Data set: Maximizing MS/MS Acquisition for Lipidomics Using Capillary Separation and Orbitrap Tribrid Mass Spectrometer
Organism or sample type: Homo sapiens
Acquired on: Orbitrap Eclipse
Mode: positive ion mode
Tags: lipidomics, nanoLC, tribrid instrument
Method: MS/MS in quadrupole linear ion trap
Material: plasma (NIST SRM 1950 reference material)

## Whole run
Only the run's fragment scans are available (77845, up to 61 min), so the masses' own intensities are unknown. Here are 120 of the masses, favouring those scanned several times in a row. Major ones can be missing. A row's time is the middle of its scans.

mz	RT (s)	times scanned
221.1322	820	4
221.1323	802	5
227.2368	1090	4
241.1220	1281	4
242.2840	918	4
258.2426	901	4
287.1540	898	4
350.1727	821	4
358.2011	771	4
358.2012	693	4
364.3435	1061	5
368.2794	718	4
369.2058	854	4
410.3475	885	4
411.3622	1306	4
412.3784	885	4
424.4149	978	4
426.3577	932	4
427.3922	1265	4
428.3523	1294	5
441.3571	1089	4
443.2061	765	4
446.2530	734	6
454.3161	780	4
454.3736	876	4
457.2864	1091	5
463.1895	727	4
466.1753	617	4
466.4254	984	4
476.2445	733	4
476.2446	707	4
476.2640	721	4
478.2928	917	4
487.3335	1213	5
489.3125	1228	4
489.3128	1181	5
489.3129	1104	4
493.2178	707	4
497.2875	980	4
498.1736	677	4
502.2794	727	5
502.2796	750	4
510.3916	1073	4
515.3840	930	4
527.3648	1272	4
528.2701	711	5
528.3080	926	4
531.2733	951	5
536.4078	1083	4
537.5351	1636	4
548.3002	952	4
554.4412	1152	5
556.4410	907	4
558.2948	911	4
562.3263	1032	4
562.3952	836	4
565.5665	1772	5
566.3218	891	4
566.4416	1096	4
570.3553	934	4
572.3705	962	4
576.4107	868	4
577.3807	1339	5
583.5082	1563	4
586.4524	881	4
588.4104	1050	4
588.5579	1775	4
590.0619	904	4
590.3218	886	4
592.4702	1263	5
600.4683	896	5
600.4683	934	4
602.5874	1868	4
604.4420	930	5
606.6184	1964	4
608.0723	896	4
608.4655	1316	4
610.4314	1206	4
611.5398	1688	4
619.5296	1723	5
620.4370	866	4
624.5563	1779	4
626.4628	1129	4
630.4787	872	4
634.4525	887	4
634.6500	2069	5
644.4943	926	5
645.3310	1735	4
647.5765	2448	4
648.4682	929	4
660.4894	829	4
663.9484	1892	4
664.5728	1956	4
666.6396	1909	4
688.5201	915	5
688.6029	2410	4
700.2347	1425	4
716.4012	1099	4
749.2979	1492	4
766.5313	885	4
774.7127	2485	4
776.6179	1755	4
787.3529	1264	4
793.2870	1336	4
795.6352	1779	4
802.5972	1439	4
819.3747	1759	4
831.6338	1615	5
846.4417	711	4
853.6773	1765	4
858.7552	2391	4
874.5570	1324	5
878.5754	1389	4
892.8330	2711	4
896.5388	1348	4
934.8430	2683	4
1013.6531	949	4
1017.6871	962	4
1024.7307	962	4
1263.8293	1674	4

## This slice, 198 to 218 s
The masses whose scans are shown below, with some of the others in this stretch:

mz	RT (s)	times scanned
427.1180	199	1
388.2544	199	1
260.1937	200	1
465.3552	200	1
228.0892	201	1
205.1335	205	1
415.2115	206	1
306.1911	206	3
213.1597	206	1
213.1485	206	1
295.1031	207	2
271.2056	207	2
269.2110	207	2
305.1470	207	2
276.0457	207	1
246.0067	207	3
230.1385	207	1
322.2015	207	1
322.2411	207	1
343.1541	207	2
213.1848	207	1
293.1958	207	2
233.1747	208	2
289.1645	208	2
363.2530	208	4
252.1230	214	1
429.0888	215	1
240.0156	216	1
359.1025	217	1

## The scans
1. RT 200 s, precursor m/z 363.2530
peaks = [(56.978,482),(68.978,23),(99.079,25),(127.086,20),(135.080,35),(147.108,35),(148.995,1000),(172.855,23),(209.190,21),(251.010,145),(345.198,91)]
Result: Best ion formula, uncertain: C22H35O4+. Some main peaks are unassigned, so the spectrum may be mixed.

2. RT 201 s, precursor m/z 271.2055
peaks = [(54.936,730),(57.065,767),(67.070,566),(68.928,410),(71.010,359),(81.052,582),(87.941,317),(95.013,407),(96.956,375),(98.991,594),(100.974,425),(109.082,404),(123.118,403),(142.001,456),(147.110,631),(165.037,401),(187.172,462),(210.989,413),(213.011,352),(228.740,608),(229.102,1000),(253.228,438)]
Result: No confident formula. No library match.

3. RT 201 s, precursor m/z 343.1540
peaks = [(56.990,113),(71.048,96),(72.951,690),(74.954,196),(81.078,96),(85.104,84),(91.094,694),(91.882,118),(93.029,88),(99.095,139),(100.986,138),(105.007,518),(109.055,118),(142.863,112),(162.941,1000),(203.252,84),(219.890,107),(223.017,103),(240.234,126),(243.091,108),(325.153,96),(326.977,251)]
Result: No confident formula. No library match.

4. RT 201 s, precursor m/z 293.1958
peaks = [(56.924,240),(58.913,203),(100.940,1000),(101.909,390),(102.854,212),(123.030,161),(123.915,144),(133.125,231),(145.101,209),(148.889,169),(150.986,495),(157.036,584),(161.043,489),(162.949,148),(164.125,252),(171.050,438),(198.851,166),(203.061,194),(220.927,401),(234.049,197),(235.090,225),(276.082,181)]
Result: No confident formula. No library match.

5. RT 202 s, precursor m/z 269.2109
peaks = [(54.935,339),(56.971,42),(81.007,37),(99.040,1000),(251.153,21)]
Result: The ion is C16H29O3+. This scan alone may not settle the call. Some main peaks are unassigned, so the spectrum may be mixed.

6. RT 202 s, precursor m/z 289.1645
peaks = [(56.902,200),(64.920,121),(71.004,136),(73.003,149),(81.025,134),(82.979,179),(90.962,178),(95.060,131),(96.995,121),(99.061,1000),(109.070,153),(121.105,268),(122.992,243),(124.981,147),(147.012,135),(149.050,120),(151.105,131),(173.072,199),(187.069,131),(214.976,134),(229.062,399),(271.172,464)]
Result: No confident formula. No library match.

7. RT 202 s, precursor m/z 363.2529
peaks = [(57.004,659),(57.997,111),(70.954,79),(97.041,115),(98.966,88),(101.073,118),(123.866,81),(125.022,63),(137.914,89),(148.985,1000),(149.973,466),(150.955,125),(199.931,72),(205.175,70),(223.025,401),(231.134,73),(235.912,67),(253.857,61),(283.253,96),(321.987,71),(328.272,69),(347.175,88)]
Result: Best ion formula, uncertain: C22H35O4+. Some main peaks are unassigned, so the spectrum may be mixed.

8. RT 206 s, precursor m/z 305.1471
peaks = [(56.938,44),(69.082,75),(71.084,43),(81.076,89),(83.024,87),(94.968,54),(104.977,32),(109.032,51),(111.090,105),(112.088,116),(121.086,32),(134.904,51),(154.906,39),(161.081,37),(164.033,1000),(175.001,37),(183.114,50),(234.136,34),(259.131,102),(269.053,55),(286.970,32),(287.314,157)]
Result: Best ion formula, uncertain: C14H22N2NaO4+. This scan alone may not settle the call. (p = 0.75).
Assigned peaks:
- 83.024: C3H3N2O+
- 164.033: C8H6NO3+

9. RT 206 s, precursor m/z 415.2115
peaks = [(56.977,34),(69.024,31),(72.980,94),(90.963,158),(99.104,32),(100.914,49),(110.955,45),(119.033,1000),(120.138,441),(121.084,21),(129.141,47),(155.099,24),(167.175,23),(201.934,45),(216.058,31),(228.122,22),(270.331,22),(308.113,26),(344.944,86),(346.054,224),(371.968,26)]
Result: Best ion formula, uncertain: C24H31O6+. (p = 0.66).
Assigned peaks:
- 119.033: C4H7O4+

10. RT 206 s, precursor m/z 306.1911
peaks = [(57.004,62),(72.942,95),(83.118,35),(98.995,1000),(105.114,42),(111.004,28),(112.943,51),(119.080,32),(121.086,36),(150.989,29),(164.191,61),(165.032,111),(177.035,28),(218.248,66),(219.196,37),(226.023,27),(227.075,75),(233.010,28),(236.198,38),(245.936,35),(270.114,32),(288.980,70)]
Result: Best ion formula, uncertain: C14H28NO6+. This scan alone may not settle the call. (p = 0.80).
Assigned peaks:
- 98.995: C3HNO3+•

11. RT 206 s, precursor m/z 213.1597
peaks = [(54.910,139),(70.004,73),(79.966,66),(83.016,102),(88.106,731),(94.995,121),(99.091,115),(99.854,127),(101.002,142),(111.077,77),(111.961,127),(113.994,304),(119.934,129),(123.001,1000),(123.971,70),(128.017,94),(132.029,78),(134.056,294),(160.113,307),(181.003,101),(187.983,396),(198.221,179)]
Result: Best ion formula, uncertain: C11H21N2O2+. Some main peaks are unassigned, so the spectrum may be mixed.

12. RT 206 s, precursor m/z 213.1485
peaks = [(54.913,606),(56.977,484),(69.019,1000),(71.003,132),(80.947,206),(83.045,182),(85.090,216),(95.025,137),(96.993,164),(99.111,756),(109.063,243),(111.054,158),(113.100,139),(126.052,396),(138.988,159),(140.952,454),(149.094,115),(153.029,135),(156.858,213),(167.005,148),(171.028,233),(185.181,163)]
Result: No confident formula. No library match.

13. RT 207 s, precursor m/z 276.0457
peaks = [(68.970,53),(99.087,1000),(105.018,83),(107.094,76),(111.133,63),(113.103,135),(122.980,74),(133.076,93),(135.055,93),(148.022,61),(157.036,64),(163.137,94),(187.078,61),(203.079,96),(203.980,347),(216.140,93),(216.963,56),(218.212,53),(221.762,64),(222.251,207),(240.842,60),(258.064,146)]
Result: No confident formula. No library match.

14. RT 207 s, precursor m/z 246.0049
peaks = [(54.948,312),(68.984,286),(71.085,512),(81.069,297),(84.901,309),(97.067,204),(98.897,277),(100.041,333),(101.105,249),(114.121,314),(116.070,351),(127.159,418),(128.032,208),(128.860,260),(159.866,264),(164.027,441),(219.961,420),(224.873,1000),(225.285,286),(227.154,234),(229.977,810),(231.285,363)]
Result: No confident formula. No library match.

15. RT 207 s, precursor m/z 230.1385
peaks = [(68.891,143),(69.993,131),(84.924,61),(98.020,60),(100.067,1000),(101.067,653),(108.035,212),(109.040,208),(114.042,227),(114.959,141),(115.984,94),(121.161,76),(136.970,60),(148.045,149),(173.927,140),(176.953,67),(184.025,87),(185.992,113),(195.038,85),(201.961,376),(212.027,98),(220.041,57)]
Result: Best ion formula, uncertain: C11H20NO4+.

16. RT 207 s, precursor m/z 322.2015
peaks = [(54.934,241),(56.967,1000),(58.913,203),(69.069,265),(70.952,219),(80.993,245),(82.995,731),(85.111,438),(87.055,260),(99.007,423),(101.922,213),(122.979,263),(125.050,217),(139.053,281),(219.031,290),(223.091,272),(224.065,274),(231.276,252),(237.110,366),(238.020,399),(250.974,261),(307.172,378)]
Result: Best ion formula, uncertain: C18H28NO4+. Some main peaks are unassigned, so the spectrum may be mixed.

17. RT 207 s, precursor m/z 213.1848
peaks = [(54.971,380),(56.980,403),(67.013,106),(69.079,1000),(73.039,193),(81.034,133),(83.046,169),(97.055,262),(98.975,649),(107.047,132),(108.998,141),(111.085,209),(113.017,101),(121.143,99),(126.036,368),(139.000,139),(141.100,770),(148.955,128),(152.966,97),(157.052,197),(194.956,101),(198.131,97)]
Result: Best ion formula, uncertain: C13H25O2+. Some main peaks are unassigned, so the spectrum may be mixed.

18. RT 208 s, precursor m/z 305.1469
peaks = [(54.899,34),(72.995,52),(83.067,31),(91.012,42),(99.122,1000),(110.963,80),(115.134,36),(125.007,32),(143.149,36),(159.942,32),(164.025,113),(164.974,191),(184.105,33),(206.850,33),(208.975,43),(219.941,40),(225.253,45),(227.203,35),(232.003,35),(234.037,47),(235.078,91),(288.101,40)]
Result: Best ion formula, uncertain: C14H22N2NaO4+. This scan alone may not settle the call. Some main peaks are unassigned, so the spectrum may be mixed.

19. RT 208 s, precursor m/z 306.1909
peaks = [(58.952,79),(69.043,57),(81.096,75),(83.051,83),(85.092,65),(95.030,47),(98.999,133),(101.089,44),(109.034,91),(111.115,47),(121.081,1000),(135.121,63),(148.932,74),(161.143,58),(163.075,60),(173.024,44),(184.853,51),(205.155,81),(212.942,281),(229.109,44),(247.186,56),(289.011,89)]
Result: Best ion formula, uncertain: C14H28NO6+. This scan alone may not settle the call. Some main peaks are unassigned, so the spectrum may be mixed.

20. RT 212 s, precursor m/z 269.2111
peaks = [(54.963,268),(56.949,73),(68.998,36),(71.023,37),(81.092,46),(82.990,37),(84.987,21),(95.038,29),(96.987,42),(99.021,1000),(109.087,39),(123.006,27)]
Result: The ion is C16H29O3+. This scan alone may not settle the call. Some main peaks are unassigned, so the spectrum may be mixed.

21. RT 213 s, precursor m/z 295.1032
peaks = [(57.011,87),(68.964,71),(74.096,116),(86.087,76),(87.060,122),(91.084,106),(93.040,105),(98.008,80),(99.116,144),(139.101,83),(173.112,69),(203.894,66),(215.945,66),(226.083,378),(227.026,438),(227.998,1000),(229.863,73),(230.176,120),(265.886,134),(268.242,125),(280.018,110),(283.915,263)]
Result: No confident formula. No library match.

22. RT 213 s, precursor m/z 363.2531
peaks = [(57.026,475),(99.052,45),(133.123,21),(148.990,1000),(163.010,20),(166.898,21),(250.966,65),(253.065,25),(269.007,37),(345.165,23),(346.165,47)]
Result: Best ion formula, uncertain: C22H35O4+. This scan alone may not settle the call. Some main peaks are unassigned, so the spectrum may be mixed.

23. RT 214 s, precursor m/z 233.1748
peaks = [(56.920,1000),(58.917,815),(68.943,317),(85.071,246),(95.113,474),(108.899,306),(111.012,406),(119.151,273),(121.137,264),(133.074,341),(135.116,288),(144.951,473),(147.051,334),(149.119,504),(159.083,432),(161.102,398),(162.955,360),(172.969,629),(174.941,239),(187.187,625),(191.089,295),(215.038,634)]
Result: No confident formula. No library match.

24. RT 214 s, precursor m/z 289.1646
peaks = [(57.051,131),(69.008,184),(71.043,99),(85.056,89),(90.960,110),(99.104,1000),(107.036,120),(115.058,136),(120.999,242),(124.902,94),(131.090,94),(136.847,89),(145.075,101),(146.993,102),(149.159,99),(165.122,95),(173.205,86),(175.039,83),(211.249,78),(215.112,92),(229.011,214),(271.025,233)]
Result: No confident formula. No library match.

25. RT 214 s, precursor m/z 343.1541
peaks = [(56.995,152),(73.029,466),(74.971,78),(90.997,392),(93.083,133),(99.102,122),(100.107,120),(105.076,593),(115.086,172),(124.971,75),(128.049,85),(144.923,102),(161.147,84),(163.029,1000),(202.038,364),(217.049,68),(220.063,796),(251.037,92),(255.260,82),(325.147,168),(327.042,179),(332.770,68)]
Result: No confident formula. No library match.

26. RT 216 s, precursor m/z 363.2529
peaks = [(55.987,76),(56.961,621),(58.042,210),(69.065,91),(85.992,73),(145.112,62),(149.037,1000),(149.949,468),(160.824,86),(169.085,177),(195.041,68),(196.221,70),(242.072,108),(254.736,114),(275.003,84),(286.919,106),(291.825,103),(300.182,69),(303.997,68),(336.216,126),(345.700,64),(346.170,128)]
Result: Best ion formula, uncertain: C22H35O4+. Some main peaks are unassigned, so the spectrum may be mixed.

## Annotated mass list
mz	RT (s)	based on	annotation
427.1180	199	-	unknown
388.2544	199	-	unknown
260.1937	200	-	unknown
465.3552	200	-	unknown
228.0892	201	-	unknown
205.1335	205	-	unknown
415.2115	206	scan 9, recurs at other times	tentatively C24H31O6+ (perhaps background, or a peak's tail)
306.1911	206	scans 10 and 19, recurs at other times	tentatively C14H28NO6+ (perhaps background, or a peak's tail)
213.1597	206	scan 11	tentatively C11H21N2O2+ (the spectrum may be mixed)
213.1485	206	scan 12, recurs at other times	unknown (perhaps background, or a peak's tail)
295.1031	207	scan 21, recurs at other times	unknown (perhaps background, or a peak's tail)
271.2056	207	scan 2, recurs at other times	unknown (perhaps background, or a peak's tail)
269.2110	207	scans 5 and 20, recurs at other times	probably C16H29O3+ (the spectrum may be mixed) (perhaps background, or a peak's tail)
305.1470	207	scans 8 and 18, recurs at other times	tentatively C14H22N2NaO4+ (perhaps background, or a peak's tail)
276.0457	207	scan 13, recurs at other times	unknown (perhaps background, or a peak's tail)
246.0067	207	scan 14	unknown
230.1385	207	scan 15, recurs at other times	tentatively C11H20NO4+ (perhaps background, or a peak's tail)
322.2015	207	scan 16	tentatively C18H28NO4+ (the spectrum may be mixed)
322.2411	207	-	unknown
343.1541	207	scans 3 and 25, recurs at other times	unknown (perhaps background, or a peak's tail)
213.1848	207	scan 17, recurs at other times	tentatively C13H25O2+ (the spectrum may be mixed) (perhaps background, or a peak's tail)
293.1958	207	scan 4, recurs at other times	unknown (perhaps background, or a peak's tail)
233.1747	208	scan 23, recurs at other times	unknown (perhaps background, or a peak's tail)
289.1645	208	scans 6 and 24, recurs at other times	unknown (perhaps background, or a peak's tail)
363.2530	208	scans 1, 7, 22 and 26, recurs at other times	tentatively C22H35O4+ (the spectrum may be mixed) (perhaps background, or a peak's tail)
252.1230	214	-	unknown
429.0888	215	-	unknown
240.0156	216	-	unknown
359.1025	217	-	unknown